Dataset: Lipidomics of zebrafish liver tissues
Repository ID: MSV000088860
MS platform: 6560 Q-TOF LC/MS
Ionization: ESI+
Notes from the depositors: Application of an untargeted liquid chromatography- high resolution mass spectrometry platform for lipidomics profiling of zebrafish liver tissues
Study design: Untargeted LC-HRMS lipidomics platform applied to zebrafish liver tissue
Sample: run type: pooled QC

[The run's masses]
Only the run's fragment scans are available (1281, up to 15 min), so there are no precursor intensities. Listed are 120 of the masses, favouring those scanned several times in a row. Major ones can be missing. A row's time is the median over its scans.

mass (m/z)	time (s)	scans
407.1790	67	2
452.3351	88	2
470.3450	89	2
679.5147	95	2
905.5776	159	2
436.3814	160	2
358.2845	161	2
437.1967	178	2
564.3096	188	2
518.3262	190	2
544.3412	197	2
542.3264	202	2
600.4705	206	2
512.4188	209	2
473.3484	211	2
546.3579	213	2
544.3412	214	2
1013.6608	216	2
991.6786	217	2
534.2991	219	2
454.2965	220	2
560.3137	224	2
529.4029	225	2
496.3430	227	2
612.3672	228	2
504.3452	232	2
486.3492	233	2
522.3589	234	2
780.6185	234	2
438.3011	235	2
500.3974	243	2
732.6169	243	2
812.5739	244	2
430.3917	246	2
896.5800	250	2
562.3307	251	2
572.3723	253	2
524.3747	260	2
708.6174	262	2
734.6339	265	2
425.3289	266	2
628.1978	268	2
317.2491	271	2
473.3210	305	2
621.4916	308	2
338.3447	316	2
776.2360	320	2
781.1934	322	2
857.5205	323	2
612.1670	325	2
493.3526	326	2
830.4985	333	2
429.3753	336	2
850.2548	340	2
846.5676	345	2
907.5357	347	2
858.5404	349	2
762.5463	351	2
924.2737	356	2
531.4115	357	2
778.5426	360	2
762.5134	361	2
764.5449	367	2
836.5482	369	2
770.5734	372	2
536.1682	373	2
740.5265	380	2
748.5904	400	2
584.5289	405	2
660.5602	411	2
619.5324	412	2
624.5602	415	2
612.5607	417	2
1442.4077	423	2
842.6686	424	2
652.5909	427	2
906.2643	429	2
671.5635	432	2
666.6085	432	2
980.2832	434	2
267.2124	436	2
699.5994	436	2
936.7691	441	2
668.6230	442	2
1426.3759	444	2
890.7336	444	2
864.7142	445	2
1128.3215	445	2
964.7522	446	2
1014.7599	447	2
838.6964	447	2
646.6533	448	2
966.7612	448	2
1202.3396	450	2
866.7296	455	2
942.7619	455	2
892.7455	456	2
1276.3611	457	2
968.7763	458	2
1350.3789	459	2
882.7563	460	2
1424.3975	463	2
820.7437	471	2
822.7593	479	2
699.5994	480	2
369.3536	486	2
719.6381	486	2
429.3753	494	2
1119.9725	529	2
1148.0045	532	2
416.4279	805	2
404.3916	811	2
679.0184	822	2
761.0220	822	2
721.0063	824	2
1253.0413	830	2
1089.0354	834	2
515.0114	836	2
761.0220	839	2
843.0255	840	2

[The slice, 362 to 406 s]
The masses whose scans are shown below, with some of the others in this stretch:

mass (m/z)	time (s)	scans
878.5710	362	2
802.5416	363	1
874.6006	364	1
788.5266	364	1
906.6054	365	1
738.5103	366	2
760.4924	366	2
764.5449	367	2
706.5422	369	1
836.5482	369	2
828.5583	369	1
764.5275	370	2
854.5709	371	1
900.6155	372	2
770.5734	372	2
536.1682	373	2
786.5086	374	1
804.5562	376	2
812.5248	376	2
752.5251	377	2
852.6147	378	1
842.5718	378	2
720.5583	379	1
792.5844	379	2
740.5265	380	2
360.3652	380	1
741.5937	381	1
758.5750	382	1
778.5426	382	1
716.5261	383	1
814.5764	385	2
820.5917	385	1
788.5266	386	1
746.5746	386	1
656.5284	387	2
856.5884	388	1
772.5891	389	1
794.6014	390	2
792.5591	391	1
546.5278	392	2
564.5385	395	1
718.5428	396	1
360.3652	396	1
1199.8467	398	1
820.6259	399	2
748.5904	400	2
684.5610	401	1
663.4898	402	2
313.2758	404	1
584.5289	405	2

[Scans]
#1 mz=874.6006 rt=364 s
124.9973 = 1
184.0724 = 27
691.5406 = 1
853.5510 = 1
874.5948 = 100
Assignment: Likely the lipid PC 42:8;O (C50H84NO9P, [M+H]+). This scan alone may not settle the call. Confidence 0.73.
Peaks: m/z 184.0724 C5H15NO4P+ | m/z 874.5948 C50H85NO9P+ precursor

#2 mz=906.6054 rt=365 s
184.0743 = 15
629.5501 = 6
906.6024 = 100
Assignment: Best ion formula, uncertain: C47H87NO13P+. What was isolated is the M+2 isotope of that ion. Confidence 0.76.

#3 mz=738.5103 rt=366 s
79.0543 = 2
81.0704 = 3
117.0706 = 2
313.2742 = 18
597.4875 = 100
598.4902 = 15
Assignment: phosphatidylethanolamine; PE 36:5; C41H72NO8P; [M+H]+.
Peaks: m/z 313.2742 C19H37O3+ | m/z 597.4875 C39H65O4+

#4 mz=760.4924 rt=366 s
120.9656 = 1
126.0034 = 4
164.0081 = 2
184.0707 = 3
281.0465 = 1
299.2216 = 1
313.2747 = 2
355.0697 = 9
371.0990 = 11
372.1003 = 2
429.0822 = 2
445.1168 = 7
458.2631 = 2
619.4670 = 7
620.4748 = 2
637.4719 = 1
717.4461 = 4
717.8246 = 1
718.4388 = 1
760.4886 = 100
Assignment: Comes out with scan 3, and together they fit one molecule, C41H72NO8P, as [M+H]+ there and [M+Na]+ here. So this ion is probably C41H72NNaO8P+.

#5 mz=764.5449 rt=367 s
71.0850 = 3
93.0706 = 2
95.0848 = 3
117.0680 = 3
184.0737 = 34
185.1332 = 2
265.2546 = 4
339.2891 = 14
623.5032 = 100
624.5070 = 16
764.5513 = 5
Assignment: Tentatively the lipid PS 34:0 (C40H78NO10P, [M+H]+). Confidence 0.51.
Peaks: m/z 184.0737 C5H15NO4P+ | m/z 339.2891 C21H39O3+ | m/z 623.5032 C37H70NO4P+•

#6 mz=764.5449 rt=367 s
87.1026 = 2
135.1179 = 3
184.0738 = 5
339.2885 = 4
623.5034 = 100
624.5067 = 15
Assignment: Tentatively the lipid PS 34:0 (C40H78NO10P, [M+H]+). Confidence 0.50.
Peaks: m/z 184.0738 C5H15NO4P+ | m/z 623.5034 C37H70NO4P+•

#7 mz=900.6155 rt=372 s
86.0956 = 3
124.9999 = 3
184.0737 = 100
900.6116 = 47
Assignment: Best ion formula, uncertain: C52H87NO9P+. Confidence 0.71.
Peaks: m/z 184.0737 C5H15NO4P+ | m/z 900.6116 C52H87NO9P+ precursor

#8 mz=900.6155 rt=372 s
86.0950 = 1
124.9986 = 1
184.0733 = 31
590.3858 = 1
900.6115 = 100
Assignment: Best ion formula, uncertain: C52H87NO9P+. Confidence 0.71.
Peaks: m/z 184.0733 C5H15NO4P+ | m/z 900.6115 C52H87NO9P+ precursor

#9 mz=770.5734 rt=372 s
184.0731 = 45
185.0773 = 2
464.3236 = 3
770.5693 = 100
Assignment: Likely formula C43H80NO8P ([M+H]+, ion C43H81NO8P+). Confidence 0.90. Class: Glycerophospholipids.
Peaks: m/z 184.0731 C5H15NO4P+ | m/z 770.5693 C43H81NO8P+ precursor

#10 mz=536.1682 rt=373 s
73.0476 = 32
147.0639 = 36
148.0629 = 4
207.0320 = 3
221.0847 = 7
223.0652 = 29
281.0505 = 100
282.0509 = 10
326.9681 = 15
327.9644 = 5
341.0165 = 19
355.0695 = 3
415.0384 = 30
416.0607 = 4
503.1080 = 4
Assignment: Reads as siloxane background ion. Confidence 0.95.

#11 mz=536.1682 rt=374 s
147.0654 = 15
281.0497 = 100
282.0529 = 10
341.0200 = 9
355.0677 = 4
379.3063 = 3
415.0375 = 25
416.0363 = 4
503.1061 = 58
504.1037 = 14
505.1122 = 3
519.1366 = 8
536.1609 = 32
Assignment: Reads as siloxane background ion. Confidence 0.95.

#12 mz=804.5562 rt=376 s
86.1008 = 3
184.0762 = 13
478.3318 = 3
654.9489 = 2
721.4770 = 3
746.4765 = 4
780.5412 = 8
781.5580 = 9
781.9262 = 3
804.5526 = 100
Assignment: Best ion formula, uncertain: C44H80NNaO8P+. Confidence 0.84. Class: Glycerophospholipids. This scan alone may not settle the call.
Peaks: m/z 184.0762 C12H10NO+ | m/z 781.5580 C44H80NO8P+• | m/z 804.5526 C44H80NNaO8P+ precursor

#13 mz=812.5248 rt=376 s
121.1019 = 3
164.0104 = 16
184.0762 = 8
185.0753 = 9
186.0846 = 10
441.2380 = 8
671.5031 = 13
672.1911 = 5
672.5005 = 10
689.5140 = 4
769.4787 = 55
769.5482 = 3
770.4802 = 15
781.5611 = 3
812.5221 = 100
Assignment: Best ion formula, uncertain: C45H76NNaO8P+. Confidence 0.87. Class: Glycerophospholipids.
Peaks: m/z 184.0762 C12H10NO+ | m/z 671.5031 C41H70NO4P+• | m/z 769.4787 C43H71NaO8P+ loss of C2H5N | m/z 812.5221 C45H76NNaO8P+ precursor

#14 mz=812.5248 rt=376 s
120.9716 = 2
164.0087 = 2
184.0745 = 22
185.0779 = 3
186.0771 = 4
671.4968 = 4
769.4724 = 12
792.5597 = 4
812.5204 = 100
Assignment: The ion is C45H76NNaO8P+. This scan alone may not settle the call.

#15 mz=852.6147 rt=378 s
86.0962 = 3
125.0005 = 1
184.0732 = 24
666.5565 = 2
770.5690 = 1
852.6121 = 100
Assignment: Likely the lipid PC 40:5;O (C48H86NO9P, [M+H]+). Confidence 0.74.
Peaks: m/z 86.0962 C5H12N+ | m/z 184.0732 C5H15NO4P+ | m/z 666.5565 C40H77NO4P+ | m/z 770.5690 C43H81NO8P+ loss of C5H6O | m/z 852.6121 C48H87NO9P+ precursor

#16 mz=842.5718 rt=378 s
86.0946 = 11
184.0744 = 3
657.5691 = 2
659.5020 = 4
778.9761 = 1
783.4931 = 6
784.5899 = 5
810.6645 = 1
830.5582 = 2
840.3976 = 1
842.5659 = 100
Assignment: Best ion formula, uncertain: C47H82NNaO8P+. This ion alone may not settle the call.

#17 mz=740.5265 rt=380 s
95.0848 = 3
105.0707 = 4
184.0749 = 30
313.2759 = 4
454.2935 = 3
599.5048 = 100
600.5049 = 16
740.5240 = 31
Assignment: The ion is C41H75NO8P+.

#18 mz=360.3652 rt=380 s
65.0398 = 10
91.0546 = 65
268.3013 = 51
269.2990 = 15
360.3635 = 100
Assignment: The ion is C25H46N+. This scan alone may not settle the call.

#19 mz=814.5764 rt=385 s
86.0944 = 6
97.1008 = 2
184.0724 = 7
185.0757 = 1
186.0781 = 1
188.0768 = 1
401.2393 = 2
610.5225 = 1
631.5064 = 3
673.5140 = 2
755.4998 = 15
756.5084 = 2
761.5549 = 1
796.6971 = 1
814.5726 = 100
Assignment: Likely the lipid PC O-38:6 (C46H82NO7P, [M+Na]+). This scan alone may not settle the call. Confidence 0.71.
Peaks: m/z 97.1008 C7H13+ | m/z 755.4998 C43H73NaO7P+ loss of C3H9N | m/z 814.5726 C46H82NNaO7P+ precursor

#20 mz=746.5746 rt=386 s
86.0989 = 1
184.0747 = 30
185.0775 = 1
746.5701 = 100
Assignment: Likely formula C41H80NO8P ([M+H]+, ion C41H81NO8P+). Confidence 0.94. Class: Glycerophospholipids.
Peaks: m/z 184.0747 C12H10NO+ | m/z 746.5701 C41H81NO8P+ precursor

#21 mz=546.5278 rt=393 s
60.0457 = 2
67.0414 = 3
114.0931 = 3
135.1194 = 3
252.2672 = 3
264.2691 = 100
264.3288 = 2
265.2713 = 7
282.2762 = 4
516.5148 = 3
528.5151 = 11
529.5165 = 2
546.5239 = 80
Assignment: The ion is C36H68NO2+.

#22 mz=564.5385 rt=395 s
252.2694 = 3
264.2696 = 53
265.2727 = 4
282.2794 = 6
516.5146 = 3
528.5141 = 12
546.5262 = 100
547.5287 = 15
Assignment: Lipid: Cer 18:1;O2/18:1 (C36H69NO3, [M+H]+).
Peaks: m/z 282.2794 C18H36NO+ | m/z 528.5141 C36H66NO+ loss of 2 H2O

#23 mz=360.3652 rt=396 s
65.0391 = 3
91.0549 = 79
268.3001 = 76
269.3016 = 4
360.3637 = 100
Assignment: [M]+ of C25H46N; a weak lead is Cetalkonium, CCCCCCCCCCCCCCCC[N+](C)(C)Cc1ccccc1 or something close to it. Confidence 0.61. Class: Benzene and substituted derivatives. This scan alone may not settle the call.
Peaks: m/z 91.0549 C7H7+ | m/z 268.3001 C18H38N+ loss of C7H8 | m/z 360.3637 C25H46N+ precursor

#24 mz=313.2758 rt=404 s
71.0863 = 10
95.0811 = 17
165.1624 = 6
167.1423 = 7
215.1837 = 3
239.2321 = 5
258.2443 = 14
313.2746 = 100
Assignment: Best ion formula, uncertain: C19H37O3+.

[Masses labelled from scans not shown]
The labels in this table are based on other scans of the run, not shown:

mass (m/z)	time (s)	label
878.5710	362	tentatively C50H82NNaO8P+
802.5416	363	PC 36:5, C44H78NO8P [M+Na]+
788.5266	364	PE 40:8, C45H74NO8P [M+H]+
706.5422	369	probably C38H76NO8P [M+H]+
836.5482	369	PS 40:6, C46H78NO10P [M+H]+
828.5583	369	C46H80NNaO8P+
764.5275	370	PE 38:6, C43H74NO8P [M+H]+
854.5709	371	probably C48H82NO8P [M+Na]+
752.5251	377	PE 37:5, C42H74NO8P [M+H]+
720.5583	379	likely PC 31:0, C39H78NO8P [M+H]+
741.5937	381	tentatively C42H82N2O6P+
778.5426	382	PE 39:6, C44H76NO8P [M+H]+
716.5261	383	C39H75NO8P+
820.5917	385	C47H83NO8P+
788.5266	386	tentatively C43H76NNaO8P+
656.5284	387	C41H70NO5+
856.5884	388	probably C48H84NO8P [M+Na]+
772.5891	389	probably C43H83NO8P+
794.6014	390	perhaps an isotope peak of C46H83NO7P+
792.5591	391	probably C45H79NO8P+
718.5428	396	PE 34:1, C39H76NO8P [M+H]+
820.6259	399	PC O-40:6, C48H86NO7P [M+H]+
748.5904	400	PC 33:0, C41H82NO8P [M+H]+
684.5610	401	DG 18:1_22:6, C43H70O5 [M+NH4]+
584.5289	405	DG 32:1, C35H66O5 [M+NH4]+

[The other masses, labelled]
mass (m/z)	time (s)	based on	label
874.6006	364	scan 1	likely PC 42:8;O, C50H84NO9P [M+H]+
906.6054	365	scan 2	perhaps an isotope peak of C47H87NO13P+
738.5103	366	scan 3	PE 36:5, C41H72NO8P [M+H]+
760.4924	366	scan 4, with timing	probably [M+Na]+ of the molecule that gives 738.5103 (PE 36:5)
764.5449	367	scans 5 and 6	tentatively PS 34:0, C40H78NO10P [M+H]+
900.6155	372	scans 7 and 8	tentatively C52H87NO9P+
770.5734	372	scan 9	probably C43H80NO8P [M+H]+
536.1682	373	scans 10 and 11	probably a siloxane background ion
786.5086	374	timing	probably [M+Na]+ of the molecule that gives 764.5275 (PE 38:6)
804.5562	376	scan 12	tentatively C44H80NNaO8P+
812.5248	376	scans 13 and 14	tentatively C45H76NNaO8P+
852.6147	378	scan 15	likely PC 40:5;O, C48H86NO9P [M+H]+
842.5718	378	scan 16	tentatively C47H82NNaO8P+
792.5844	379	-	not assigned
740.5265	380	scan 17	probably C41H75NO8P+
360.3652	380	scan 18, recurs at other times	probably C25H46N+ (perhaps background, or a peak's tail)
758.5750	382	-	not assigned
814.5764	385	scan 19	likely PC O-38:6, C46H82NO7P [M+Na]+
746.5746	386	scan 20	probably C41H80NO8P [M+H]+
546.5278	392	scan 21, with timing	probably [M+H-H2O]+ of the molecule that gives 564.5385 (Cer 18:1;O2/18:1)
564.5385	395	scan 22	Cer 18:1;O2/18:1, C36H69NO3 [M+H]+
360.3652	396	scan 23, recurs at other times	tentatively Cetalkonium or an isomer, C25H46N [M]+, usually a lab contaminant (perhaps background, or a peak's tail)
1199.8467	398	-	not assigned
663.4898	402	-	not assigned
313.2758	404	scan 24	tentatively C19H37O3+

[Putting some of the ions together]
- At 366 s, 2 masses probably come from one molecule, PE 36:5 (C41H72NO8P): 738.5103 [M+H]+ and 760.4924 [M+Na]+.
- At 370 s, 2 masses probably come from one molecule, PE 38:6 (C43H74NO8P): 764.5275 [M+H]+ and 786.5086 [M+Na]+.
- At 395 s, 2 masses probably come from one molecule, Cer 18:1;O2/18:1 (C36H69NO3): 564.5385 [M+H]+ and 546.5278 [M+H-H2O]+.